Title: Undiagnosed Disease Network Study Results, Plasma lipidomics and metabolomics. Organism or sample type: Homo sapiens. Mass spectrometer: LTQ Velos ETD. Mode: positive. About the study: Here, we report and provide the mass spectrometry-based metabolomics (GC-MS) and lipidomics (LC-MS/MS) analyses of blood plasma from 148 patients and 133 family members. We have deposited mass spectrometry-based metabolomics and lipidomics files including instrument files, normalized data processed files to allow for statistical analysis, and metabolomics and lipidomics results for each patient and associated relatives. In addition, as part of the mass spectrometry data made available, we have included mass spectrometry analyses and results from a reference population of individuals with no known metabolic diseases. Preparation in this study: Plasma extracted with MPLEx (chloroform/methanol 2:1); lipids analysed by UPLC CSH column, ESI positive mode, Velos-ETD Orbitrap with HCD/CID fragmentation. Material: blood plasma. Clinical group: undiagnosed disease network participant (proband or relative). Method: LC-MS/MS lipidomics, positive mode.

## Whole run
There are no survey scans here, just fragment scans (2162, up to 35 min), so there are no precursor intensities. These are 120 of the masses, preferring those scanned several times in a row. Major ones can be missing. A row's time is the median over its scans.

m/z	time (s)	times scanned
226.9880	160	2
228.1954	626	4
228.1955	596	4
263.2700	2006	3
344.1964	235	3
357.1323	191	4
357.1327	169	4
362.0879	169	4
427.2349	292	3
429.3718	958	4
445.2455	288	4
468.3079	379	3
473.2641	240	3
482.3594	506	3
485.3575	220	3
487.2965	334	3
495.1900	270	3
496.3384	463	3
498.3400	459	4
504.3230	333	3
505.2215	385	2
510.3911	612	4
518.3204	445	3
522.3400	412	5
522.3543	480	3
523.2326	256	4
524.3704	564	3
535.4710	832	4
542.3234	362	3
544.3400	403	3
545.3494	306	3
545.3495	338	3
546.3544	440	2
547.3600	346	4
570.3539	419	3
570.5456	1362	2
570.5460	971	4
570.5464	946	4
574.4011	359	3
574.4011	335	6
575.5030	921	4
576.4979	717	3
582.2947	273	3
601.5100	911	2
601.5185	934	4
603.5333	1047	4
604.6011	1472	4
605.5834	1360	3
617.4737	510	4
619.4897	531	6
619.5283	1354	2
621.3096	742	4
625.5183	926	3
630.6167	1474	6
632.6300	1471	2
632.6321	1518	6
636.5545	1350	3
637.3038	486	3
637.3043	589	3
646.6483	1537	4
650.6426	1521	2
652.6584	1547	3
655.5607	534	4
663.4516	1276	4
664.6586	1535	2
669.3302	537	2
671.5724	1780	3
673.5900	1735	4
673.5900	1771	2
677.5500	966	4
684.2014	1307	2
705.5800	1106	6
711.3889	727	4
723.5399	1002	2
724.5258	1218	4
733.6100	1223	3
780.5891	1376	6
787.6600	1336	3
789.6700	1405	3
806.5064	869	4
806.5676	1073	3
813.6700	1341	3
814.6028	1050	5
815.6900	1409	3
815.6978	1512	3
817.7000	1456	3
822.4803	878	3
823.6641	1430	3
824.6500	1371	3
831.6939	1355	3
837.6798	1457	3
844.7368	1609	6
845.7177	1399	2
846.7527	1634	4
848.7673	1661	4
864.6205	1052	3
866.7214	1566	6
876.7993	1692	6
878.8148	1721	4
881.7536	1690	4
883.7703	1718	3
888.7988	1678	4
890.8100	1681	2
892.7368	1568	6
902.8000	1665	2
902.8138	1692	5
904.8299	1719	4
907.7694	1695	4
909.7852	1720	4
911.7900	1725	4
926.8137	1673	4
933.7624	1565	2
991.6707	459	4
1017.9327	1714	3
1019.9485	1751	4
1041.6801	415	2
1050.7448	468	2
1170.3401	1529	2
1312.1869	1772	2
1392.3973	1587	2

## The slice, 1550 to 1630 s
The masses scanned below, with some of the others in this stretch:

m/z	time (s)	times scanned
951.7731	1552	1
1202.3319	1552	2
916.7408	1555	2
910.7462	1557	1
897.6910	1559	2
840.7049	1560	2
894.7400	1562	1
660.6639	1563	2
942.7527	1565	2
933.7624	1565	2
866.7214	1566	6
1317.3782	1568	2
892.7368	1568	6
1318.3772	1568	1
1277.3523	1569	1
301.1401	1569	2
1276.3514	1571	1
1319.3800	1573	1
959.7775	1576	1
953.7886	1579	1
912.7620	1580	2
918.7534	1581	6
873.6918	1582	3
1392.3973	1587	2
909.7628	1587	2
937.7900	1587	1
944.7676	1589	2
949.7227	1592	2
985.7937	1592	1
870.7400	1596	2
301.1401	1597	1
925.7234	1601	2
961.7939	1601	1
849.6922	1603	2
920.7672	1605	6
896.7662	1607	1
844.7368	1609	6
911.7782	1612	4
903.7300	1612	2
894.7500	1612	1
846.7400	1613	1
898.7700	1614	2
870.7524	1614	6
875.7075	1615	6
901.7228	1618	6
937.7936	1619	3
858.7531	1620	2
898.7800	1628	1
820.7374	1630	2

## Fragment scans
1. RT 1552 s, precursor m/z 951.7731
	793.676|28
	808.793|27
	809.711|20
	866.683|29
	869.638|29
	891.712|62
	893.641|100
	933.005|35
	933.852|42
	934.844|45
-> Best ion formula, uncertain: C59H103N2O7+. Another ion of the same compound would help confirm this.

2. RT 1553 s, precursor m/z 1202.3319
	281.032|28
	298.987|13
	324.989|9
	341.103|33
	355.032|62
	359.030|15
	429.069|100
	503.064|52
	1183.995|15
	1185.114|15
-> Reads as siloxane background ion. This scan alone may not settle the call.

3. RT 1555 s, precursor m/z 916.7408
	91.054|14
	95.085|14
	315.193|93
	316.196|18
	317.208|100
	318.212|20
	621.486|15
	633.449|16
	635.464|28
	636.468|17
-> Best ion formula, uncertain: C59H98NO6+.

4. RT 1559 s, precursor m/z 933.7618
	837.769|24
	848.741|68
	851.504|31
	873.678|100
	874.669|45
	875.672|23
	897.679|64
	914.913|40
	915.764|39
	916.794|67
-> Best ion formula, uncertain: C59H101N2O6+. Another ion of the same compound would help confirm this.

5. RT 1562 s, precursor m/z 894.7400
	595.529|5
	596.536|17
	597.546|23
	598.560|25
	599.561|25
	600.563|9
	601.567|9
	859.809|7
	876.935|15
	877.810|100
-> Best ion formula, uncertain: C57H98NO6+. What was isolated is the M+2 isotope of that ion.

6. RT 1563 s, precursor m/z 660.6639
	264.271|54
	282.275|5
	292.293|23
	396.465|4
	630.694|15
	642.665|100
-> Ion formula C44H86NO2+; adduct and structure open. Some main peaks are unassigned, so the spectrum may be mixed.

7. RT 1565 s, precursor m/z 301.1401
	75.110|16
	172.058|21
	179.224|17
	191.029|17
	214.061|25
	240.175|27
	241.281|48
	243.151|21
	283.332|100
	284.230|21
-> Best ion formula, uncertain: C16H22NaO4+. This scan alone may not settle the call. Some main peaks are unassigned, so the spectrum may be mixed.

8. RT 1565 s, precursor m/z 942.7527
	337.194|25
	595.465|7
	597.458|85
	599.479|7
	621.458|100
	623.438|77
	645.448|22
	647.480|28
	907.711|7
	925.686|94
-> Best ion formula, uncertain: C61H100NO6+. This scan alone may not settle the call. Some main peaks are unassigned, so the spectrum may be mixed.

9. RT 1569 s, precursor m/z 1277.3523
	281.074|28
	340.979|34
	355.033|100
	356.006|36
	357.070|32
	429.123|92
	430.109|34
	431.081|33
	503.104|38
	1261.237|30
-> Reads as siloxane background ion. This scan alone may not settle the call.

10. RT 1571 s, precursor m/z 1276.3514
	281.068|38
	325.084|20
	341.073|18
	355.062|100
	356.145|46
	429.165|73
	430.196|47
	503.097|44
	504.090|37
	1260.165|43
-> Reads as siloxane background ion. This scan alone may not settle the call.

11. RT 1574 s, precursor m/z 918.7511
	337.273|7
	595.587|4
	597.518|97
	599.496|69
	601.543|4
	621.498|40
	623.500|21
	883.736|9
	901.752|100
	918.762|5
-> Ion formula C59H100NO6+; adduct and structure open.

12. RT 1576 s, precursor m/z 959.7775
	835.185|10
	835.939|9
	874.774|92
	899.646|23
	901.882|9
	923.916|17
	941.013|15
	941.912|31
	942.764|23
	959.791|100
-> Best ion formula, uncertain: C61H103N2O6+. Another ion of the same compound would help confirm this.

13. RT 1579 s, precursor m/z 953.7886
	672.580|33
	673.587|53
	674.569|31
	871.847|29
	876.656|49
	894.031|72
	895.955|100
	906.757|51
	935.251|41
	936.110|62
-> Best ion formula, uncertain: C59H105N2O7+. Another ion of the same compound would help confirm this.

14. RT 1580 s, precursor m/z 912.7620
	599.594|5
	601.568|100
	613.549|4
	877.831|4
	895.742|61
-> Best ion formula, uncertain: C57H102NO7+.
Annotated peaks:
- 601.568 C44H73+

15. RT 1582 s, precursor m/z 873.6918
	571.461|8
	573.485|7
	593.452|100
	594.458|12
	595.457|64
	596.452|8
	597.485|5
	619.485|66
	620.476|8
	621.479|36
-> Ion formula C55H94NaO6+; adduct and structure open. This scan alone may not settle the call.

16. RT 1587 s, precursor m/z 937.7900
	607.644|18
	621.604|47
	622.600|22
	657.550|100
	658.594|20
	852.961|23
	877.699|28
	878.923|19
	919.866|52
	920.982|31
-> Best ion formula, uncertain: C59H105N2O6+. Another ion of the same compound would help confirm this.

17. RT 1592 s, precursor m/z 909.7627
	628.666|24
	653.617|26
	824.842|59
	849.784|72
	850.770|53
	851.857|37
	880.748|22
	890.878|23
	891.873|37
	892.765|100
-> Best ion formula, uncertain: C57H101N2O6+. Another ion of the same compound would help confirm this.

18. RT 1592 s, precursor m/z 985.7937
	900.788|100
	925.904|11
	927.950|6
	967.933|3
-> Best ion formula, uncertain: C63H105N2O6+. Another ion of the same compound would help confirm this.
Annotated peaks:
- 900.788 C61H104O4+•

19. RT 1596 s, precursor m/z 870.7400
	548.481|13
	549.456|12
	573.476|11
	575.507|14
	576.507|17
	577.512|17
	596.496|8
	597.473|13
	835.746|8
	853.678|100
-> Best ion formula, uncertain: C55H98NO6+. What was isolated is the M+2 isotope of that ion.

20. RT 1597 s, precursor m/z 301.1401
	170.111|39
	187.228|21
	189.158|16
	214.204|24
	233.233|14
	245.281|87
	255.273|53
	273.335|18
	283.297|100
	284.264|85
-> Ion formula C16H22NaO4+; adduct and structure open. Another ion of the same compound would help confirm this. Some main peaks are unassigned, so the spectrum may be mixed.

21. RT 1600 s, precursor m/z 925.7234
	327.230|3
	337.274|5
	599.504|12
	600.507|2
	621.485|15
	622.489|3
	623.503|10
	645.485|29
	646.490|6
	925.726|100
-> Likely formula C59H98O6 ([M+Na]+, ion C59H98NaO6+). Class: Glycerolipids.
Annotated peaks:
- 327.230 C20H32NaO2+
- 337.274 C21H37O3+
- 599.504 C39H67O4+
- 623.503 C41H67O4+
- 925.726 C59H98NaO6+ precursor

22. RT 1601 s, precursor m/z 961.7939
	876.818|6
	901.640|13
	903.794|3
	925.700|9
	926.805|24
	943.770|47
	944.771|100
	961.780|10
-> Best ion formula, uncertain: C61H105N2O6+. Another ion of the same compound would help confirm this.
Annotated peaks:
- 944.771 C61H102NO6+ (NH3 lost)

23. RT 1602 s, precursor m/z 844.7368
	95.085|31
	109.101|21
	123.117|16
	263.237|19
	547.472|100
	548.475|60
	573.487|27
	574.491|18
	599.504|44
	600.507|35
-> triacylglycerol; TG 50:4; C53H94O6; [M+NH4]+.
Annotated peaks:
- 95.085 C7H11+
- 109.101 C8H13+
- 123.117 C9H15+
- 263.237 C18H31O+
- 547.472 C35H63O4+
- 573.487 C37H65O4+
- 599.504 C39H67O4+

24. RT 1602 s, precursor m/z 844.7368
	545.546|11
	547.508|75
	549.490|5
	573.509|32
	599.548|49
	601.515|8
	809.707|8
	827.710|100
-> Ion formula C53H98NO6+; adduct and structure open.
Annotated peaks:
- 547.508 C36H67O3+
- 573.509 C34H69O6+
- 827.710 C53H95O6+ (NH3 lost)

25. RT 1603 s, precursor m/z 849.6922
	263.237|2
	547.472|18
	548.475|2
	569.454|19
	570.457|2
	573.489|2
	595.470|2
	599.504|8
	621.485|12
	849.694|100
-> Best ion formula, uncertain: C53H94NaO6+.
Annotated peaks:
- 263.237 C18H31O+
- 547.472 C35H63O4+
- 573.489 C37H65O4+
- 599.504 C39H67O4+
- 621.485 C39H66NaO4+
- 849.694 C53H94NaO6+ precursor

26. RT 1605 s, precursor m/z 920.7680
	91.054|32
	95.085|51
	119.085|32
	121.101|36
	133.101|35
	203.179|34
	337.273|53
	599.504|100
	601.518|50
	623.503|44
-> Elutes with scan 21, and the two masses fit one molecule, C59H98O6, as [M+Na]+ there and [M+NH4]+ here. Lipid: TG 56:8 (C59H98O6, [M+NH4]+).
Annotated peaks:
- 91.054 C7H7+
- 95.085 C7H11+
- 119.085 C9H11+
- 121.101 C9H13+
- 133.101 C10H13+
- 203.179 C15H23+
- 337.273 C21H37O3+
- 599.504 C39H67O4+
- 601.518 C39H69O4+
- 623.503 C41H67O4+

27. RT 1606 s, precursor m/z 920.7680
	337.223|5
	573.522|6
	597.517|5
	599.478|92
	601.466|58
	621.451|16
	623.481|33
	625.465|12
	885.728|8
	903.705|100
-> Appears at about the same time as scan 21, and the two masses fit one molecule, C59H98O6, as [M+Na]+ there and [M+NH4]+ here. So this ion is probably C59H102NO6+.

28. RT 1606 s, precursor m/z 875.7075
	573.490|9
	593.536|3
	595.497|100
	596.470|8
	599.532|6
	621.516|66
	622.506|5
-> Ion formula C55H96NaO6+; adduct and structure open. This scan alone may not settle the call.

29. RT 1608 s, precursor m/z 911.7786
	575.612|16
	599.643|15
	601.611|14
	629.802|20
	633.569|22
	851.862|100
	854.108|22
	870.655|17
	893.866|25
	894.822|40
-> Best ion formula, uncertain: C57H103N2O6+. Another ion of the same compound would help confirm this.

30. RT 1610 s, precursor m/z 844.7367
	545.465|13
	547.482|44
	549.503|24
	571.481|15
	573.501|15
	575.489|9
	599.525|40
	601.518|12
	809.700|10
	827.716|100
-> Ion formula C53H98NO6+; adduct and structure open.

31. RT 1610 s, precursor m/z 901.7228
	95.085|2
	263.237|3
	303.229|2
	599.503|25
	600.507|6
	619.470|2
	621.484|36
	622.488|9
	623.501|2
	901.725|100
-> Best ion formula, uncertain: C57H98NaO6+.
Annotated peaks:
- 95.085 C7H11+
- 263.237 C18H31O+
- 303.229 C18H32NaO2+
- 599.503 C39H67O4+
- 901.725 C57H98NaO6+ precursor

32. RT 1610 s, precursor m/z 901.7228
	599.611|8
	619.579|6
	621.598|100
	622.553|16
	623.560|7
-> Best ion formula, uncertain: C57H98NaO6+.
Annotated peaks:
- 621.598 C44H77O+

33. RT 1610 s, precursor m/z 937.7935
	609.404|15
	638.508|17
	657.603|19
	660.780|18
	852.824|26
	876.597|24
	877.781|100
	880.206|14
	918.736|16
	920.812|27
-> Best ion formula, uncertain: C59H105N2O6+. Another ion of the same compound would help confirm this.

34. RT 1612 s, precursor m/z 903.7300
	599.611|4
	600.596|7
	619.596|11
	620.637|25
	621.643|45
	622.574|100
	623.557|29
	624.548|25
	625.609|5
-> Ion formula C57H98NaO6+; adduct and structure open. What was isolated is the M+2 isotope of that ion.

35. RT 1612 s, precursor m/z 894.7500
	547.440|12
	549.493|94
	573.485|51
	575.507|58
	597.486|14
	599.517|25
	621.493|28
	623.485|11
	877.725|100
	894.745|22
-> Ion formula C57H100NO6+; adduct and structure open. Class: Glycerolipids.
Annotated peaks:
- 547.440 C37H57NO2+•
- 573.485 C37H65O4+
- 575.507 C40H65NO+•
- 597.486 C39H65O4+
- 621.493 C37H67NO6+•
- 877.725 C57H97O6+ (NH3 lost)
- 894.745 C57H100NO6+ precursor

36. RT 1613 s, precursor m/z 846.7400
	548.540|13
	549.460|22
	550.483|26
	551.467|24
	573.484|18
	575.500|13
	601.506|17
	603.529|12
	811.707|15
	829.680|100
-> Ion formula C53H98NO6+; adduct and structure open. What was isolated is the M+2 isotope of that ion.

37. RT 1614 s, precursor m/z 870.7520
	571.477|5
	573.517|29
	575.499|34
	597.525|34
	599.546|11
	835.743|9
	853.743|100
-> Best ion formula, uncertain: C55H100NO6+.

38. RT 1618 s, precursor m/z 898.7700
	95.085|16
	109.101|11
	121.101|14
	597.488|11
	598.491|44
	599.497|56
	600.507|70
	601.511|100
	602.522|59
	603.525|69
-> Ion formula C57H102NO6+; adduct and structure open. What was isolated is the M+2 isotope of that ion.

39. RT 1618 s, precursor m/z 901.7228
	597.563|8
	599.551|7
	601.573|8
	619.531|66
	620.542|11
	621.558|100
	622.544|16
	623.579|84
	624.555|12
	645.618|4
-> Likely formula C57H98O6 ([M+Na]+, ion C57H98NaO6+). Class: Glycerolipids. This scan alone may not settle the call.
Annotated peaks:
- 601.573 C37H77O5+
- 619.531 C39H71O5+
- 645.618 C43H81O3+

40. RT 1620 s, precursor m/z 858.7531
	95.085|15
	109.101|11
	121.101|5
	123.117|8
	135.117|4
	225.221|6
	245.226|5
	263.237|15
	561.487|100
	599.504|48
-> [M+NH4]+ of TG 51:4, C54H96O6 (rule-based lipid annotation).
Annotated peaks:
- 95.085 C7H11+
- 109.101 C8H13+
- 121.101 C9H13+
- 123.117 C9H15+
- 135.117 C10H15+
- 225.221 C15H29O+
- 245.226 C18H29+
- 263.237 C18H31O+
- 561.487 C36H65O4+
- 599.504 C39H67O4+

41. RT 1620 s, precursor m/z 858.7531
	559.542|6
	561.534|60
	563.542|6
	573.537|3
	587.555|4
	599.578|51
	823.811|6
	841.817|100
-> Best ion formula, uncertain: C54H100NO6+.

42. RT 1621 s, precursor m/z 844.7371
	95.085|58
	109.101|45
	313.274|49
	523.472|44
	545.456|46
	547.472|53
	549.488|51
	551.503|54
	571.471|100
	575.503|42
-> triacylglycerol; TG 50:4; C53H94O6; [M+NH4]+.
Annotated peaks:
- 95.085 C7H11+
- 109.101 C8H13+
- 313.274 C19H37O3+
- 523.472 C33H63O4+
- 545.456 C35H61O4+
- 547.472 C35H63O4+
- 549.488 C35H65O4+
- 551.503 C35H67O4+
- 571.471 C37H63O4+
- 575.503 C37H67O4+

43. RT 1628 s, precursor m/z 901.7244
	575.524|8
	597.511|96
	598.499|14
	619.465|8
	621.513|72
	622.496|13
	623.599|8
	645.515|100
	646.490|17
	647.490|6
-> Ion formula C57H98NaO6+; adduct and structure open. This scan alone may not settle the call.

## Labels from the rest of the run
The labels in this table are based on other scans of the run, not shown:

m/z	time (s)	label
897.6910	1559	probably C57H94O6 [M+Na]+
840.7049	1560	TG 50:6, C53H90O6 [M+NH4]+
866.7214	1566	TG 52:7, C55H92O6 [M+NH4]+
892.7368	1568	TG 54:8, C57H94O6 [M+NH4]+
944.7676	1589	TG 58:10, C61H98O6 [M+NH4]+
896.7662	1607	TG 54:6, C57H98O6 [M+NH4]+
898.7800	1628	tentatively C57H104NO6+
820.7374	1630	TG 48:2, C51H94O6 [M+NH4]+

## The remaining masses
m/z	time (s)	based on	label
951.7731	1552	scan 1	tentatively C59H103N2O7+
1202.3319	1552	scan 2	probably a siloxane background ion
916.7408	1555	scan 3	tentatively C59H98NO6+
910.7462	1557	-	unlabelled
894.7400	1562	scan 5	perhaps an isotope peak of C57H98NO6+
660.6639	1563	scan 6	probably C44H86NO2+ (the spectrum may be mixed)
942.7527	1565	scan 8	tentatively C61H100NO6+ (the spectrum may be mixed)
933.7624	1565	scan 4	tentatively C59H101N2O6+
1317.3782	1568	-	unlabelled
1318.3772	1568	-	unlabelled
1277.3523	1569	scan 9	probably a siloxane background ion
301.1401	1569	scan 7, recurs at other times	tentatively C16H22NaO4+ (the spectrum may be mixed) (perhaps background, or a peak's tail)
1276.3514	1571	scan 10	probably a siloxane background ion
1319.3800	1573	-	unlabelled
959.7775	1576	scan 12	tentatively C61H103N2O6+
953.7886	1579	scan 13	tentatively C59H105N2O7+
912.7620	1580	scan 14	tentatively C57H102NO7+
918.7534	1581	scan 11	probably C59H100NO6+
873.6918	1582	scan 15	probably C55H94NaO6+
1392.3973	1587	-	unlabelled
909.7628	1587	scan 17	tentatively C57H101N2O6+
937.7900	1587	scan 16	tentatively C59H105N2O6+
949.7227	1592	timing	probably [M+Na]+ of the molecule that gives 944.7676 (TG 58:10)
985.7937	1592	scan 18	tentatively C63H105N2O6+
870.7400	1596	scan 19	perhaps an isotope peak of C55H98NO6+
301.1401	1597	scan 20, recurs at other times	probably C16H22NaO4+ (the spectrum may be mixed) (perhaps background, or a peak's tail)
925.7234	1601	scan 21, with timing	probably [M+Na]+ of the molecule that gives 920.7672 (TG 56:8)
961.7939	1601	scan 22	tentatively C61H105N2O6+
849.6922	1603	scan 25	tentatively C53H94NaO6+
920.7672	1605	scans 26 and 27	TG 56:8, C59H98O6 [M+NH4]+
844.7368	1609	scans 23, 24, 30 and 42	TG 50:4, C53H94O6 [M+NH4]+
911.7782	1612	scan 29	tentatively C57H103N2O6+
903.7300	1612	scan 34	perhaps an isotope peak of C57H98NaO6+
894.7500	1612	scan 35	C57H100NO6+
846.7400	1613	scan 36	perhaps an isotope peak of C53H98NO6+
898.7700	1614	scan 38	perhaps an isotope peak of C57H102NO6+
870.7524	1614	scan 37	tentatively C55H100NO6+
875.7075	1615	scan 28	probably C55H96NaO6+
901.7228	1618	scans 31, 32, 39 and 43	probably C57H98O6 [M+Na]+
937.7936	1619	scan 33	tentatively C59H105N2O6+
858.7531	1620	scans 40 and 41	TG 51:4, C54H96O6 [M+NH4]+

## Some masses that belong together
- At 1589 s, 2 masses probably come from one molecule, TG 58:10 (C61H98O6): 944.7676 [M+NH4]+ and 949.7227 [M+Na]+.
- At 1605 s, 2 masses probably come from one molecule, TG 56:8 (C59H98O6): 920.7672 [M+NH4]+ and 925.7234 [M+Na]+.